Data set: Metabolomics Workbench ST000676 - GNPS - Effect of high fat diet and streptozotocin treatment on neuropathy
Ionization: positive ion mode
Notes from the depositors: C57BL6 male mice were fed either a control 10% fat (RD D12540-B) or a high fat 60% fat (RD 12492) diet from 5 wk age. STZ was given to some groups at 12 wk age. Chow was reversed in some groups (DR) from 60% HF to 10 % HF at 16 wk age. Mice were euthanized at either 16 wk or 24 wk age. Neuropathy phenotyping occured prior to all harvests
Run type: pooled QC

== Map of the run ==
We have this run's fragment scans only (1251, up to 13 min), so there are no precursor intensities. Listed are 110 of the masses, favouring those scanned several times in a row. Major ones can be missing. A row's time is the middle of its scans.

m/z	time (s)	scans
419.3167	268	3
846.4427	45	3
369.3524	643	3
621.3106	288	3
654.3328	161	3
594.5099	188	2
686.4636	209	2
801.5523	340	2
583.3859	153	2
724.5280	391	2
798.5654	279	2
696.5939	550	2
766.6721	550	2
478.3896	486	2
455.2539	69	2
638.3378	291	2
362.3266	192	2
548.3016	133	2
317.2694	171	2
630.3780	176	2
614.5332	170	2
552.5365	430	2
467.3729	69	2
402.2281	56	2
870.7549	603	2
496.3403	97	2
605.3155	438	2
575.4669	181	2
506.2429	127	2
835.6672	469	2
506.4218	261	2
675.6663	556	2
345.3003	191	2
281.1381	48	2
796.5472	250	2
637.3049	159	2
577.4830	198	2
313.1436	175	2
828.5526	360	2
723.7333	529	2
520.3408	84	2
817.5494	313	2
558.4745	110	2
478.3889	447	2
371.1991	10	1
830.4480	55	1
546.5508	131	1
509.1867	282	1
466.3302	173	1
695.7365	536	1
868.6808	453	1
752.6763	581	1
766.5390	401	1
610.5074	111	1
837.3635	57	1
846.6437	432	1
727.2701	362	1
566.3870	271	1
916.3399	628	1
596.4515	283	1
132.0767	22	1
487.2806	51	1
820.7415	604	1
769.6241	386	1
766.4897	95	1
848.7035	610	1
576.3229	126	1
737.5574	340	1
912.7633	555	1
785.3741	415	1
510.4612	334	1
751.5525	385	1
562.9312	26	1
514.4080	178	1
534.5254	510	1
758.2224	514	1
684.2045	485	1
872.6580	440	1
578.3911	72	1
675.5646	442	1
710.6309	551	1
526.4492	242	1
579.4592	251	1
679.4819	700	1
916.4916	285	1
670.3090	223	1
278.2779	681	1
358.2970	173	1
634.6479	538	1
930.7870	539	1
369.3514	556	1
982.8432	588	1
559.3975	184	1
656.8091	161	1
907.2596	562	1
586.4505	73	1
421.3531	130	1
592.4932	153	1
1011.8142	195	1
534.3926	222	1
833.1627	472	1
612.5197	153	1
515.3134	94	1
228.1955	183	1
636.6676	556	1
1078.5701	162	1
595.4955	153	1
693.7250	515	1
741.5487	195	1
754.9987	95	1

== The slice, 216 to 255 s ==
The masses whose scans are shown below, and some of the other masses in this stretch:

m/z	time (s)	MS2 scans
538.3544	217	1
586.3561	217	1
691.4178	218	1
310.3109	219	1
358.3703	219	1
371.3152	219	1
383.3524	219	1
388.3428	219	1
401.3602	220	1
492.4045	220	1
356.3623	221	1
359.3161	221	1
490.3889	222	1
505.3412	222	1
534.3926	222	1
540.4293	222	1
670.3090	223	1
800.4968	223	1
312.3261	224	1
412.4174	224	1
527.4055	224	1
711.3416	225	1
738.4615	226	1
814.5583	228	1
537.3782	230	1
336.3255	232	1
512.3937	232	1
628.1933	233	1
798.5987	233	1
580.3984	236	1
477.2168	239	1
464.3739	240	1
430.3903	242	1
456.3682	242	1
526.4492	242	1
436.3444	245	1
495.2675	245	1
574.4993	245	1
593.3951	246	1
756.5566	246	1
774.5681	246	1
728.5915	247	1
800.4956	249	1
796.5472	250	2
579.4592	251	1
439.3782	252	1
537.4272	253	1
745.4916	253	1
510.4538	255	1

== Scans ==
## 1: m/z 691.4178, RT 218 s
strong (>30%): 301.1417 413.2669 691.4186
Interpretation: Best ion formula, uncertain: C40H60NaO8+. Confidence 0.90.
Peak formulas, by exact mass: 301.1417: C16H22NaO4+; 691.4186: C40H60NaO8+ precursor

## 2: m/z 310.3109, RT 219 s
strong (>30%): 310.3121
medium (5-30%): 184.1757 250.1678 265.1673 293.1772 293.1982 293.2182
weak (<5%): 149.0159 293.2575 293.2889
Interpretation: Ion formula C20H40NO+; adduct and structure open. This scan alone may not settle the call.

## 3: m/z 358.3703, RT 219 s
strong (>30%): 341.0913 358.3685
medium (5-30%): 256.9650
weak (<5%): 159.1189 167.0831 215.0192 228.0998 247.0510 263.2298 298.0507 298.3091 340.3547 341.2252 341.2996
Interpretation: Best ion formula, uncertain: C22H48NO2+.

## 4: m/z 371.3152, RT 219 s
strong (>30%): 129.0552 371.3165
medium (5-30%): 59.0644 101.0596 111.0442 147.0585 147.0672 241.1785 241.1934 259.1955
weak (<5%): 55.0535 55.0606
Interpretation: Tentatively Di(2-ethylhexyl) adipate, CCCCC(CC)COC(=O)CCCCC(=O)OCC(CC)CCCC (C22H42O4, [M+H]+). Confidence 0.56. Likely class: Fatty Acyls.
Possible structures for C22H42O4 [M+H]+ (probability): Di(2-ethylhexyl) adipate, CCCCC(CC)COC(=O)CCCCC(=O)OCC(CC)CCCC 56%; Dioctyl adipate, CCCCCCCCOC(=O)CCCCC(=O)OCCCCCCCC 12%; bis(6-methylheptyl) hexanedioate, CC(C)CCCCCOC(=O)CCCCC(=O)OCCCCCC(C)C 4%; not listed 28%
Peak formulas, by exact mass: 55.0535: C4H7+; 101.0596: C5H9O2+; 111.0442: C6H7O2+; 129.0552: C6H9O3+; 241.1785: C14H25O3+; 371.3165: C22H43O4+ precursor

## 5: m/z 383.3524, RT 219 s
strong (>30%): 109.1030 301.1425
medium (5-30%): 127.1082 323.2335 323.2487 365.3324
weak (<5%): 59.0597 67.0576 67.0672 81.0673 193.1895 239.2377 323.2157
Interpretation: Best ion formula, uncertain: C24H47O3+. This ion alone may not settle the call.

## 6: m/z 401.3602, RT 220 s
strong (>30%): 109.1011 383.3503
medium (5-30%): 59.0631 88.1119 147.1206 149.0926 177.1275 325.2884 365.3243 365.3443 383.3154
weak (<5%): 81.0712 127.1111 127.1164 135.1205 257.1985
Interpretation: Neutral losses: H2O to 383.3503. By mass alone: 109.1011 C8H13+, 88.1119 C5H14N+.

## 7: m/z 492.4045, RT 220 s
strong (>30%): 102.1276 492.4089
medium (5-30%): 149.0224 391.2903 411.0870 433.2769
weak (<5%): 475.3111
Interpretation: Candidate ion formulas, none certain: C30H54NO4+, score 0.51. Top candidate: [M+H]+ of C30H53NO4. Under C30H54NO4+: assigned product ions: 149.0224 C8H5O3+, 102.1276 C6H16N+.

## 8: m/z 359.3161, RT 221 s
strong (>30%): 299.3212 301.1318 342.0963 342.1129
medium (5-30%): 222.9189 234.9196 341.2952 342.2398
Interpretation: Ion formula C21H43O4+; adduct and structure open. This scan alone may not settle the call.

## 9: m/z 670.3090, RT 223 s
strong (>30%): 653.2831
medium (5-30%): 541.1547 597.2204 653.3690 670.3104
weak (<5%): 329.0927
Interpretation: Neutral losses: NH3 to 653.2831.

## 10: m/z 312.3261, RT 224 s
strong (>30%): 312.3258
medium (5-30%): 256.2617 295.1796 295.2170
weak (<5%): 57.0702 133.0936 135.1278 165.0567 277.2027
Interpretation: Ion formula C20H42NO+; adduct and structure open. This scan alone may not settle the call.

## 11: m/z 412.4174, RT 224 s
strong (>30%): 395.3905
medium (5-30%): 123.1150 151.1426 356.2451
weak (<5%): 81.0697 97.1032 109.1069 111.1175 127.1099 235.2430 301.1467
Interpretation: Candidate ion formulas, none certain: C26H54NO2+, score 0.55. Top candidate: [M+H]+ of C26H53NO2. Under C26H54NO2+: peaks explained: 395.3905 C26H51O2+, 111.1175 C8H15+. Neutral losses: NH3 to 395.3905.

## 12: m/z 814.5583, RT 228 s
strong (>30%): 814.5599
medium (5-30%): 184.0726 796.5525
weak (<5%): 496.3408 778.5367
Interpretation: Best ion formula, uncertain: C44H81NO10P+. Confidence 0.83.
Peak formulas, by exact mass: 184.0726: C5H15NO4P+; 778.5367: C44H77NO8P+; 796.5525: C44H79NO9P+; 814.5599: C44H81NO10P+ precursor

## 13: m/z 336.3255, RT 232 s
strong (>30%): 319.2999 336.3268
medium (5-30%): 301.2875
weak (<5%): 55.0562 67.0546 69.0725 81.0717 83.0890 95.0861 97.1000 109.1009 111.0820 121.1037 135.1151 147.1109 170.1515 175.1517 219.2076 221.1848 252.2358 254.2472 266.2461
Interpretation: Best ion formula, uncertain: C22H42NO+. Confidence 0.80.
Peak formulas, by exact mass: 67.0546: C5H7+; 95.0861: C7H11+; 109.1009: C8H13+; 254.2472: C16H32NO+; 301.2875: C22H37+; 319.2999: C22H39O+; 336.3268: C22H42NO+ precursor

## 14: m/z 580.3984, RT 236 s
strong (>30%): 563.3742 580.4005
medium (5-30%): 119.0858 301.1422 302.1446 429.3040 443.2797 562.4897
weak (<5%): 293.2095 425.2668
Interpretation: Candidate ion formulas, none certain: C28H58N3O7S+, score 0.09. By mass alone: 119.0858 C9H11+.

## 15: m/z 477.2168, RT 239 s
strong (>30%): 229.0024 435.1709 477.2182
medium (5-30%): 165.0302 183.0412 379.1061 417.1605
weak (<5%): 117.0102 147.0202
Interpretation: Best ion formula, uncertain: C22H39O7P2+. Confidence 0.74.
Peak formulas, by exact mass: 165.0302: C5H10O4P+; 229.0024: C5H11O6P2+; 379.1061: C15H25O7P2+; 417.1605: C19H31O6P2+; 435.1709: C19H33O7P2+; 477.2182: C22H39O7P2+ precursor

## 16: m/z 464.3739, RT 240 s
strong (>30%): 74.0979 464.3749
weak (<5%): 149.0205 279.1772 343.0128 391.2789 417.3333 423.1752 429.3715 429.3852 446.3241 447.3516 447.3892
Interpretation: Best ion formula, uncertain: C28H50NO4+. This scan alone may not settle the call.

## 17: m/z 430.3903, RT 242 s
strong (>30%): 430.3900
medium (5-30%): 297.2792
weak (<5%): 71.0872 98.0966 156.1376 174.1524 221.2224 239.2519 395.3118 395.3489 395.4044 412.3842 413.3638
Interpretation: Ion formula C25H52NO4+; adduct and structure open. Confidence 0.93. Likely class: Fatty Acyls. This scan alone may not settle the call.
Peak formulas, by exact mass: 98.0966: C6H12N+; 156.1376: C9H18NO+; 297.2792: C19H37O2+; 413.3638: C25H49O4+; 430.3900: C25H52NO4+ precursor

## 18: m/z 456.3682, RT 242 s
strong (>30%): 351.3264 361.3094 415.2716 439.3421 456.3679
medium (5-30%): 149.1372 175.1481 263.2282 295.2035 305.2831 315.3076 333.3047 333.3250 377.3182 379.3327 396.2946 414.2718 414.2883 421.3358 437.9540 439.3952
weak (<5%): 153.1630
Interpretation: Ion formula C26H50NO5+; adduct and structure open. This scan alone may not settle the call. Confidence 0.95.
Peak formulas, by exact mass: 153.1630: C11H21+; 175.1481: C13H19+; 305.2831: C21H37O+; 333.3047: C22H39NO+•; 351.3264: C23H43O2+; 361.3094: C24H41O2+; 439.3421: C26H47O5+; 456.3679: C26H50NO5+ precursor

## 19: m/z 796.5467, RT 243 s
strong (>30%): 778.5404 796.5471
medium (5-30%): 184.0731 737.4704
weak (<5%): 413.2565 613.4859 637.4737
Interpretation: C44H79NO9P+; most likely C44H78NO9P as [M+H]+. No structure assigned. Confidence 0.75.
Peak formulas, by exact mass: 184.0731: C5H15NO4P+; 778.5404: C44H77NO8P+; 796.5471: C44H79NO9P+ precursor

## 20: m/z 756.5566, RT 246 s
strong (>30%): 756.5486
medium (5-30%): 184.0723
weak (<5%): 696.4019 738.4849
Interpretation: Best ion formula, uncertain: C42H79NO8P+. Confidence 0.82.

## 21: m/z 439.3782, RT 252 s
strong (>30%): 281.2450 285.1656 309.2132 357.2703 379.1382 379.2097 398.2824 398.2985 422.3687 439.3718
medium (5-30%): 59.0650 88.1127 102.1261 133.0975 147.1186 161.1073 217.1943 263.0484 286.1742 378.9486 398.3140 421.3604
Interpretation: By mass alone: 161.1073 C10H13N2+, 88.1127 C5H14N+.

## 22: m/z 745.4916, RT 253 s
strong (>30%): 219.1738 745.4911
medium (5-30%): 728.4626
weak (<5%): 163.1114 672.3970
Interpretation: Tentatively CC(C)(C)c1cc(Cn2c(=O)n(Cc3cc(C(C)(C)C)c(O)c(C(C)(C)C)c3)c(=O)n(Cc3cc(C(C)(C)C)c(O)c(C(C)(C)C)c3)c2=O)ccc1O (C44H61N3O6, [M+NH4]+). Confidence 0.67.
Possible structures for C44H61N3O6 [M+NH4]+ (probability): CC(C)(C)c1cc(Cn2c(=O)n(Cc3cc(C(C)(C)C)c(O)c(C(C)(C)C)c3)c(=O)n(Cc3cc(C(C)(C)C)c(O)c(C(C)(C)C)c3)c2=O)ccc1O 67%; not listed 33%
Peak formulas, by exact mass: 219.1738: C15H23O+; 728.4626: C44H62N3O6+; 745.4911: C44H65N4O6+ precursor

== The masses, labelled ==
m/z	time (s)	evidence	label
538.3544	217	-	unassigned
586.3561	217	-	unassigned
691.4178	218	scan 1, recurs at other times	tentatively C40H60NaO8+ (perhaps background, or a peak's tail)
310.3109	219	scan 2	probably C20H40NO+
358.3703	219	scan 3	tentatively C22H48NO2+
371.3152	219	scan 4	tentatively Di(2-ethylhexyl) adipate, C22H42O4 [M+H]+, usually a lab contaminant
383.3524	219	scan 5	tentatively C24H47O3+
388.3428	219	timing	probably [M+NH4]+ of the molecule that gives 371.3152 (tentatively Di(2-ethylhexyl) adipate), usually a lab contaminant
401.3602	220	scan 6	unassigned
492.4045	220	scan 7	unassigned
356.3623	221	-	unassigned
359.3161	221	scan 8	probably C21H43O4+
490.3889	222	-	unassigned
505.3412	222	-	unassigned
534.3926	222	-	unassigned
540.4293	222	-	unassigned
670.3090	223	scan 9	unassigned
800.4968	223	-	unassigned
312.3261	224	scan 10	probably C20H42NO+
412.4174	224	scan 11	unassigned
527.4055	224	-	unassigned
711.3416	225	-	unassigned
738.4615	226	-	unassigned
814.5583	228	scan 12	tentatively C44H81NO10P+
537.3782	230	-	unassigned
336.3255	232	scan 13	tentatively C22H42NO+
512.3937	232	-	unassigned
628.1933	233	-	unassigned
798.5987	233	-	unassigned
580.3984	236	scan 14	unassigned
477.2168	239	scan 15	tentatively C22H39O7P2+
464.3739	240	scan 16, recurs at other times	tentatively C28H50NO4+ (perhaps background, or a peak's tail)
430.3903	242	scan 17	probably C25H52NO4+
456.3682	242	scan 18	probably C26H50NO5+
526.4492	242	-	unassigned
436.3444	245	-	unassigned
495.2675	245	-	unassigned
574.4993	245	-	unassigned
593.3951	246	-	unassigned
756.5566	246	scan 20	tentatively C42H79NO8P+
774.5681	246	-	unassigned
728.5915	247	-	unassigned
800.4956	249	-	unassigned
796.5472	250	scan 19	probably C44H78NO9P [M+H]+
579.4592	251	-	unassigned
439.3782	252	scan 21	unassigned
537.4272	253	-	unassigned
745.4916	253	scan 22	tentatively CC(C)(C)c1cc(Cn2c(=O)n(Cc3cc(C(C)(C)C)c(O)c(C(C)(C)C)c3)c(=O)n(Cc3cc(C(C)(C)C)c(O)c(C(C)(C)C)c3)c2=O)ccc1O, C44H61N3O6 [M+NH4]+, usually a lab contaminant
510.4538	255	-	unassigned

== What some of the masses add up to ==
- At 219 s, 2 masses probably come from one molecule, tentatively Di(2-ethylhexyl) adipate (C22H42O4), usually a lab contaminant: 371.3152 [M+H]+ and 388.3428 [M+NH4]+.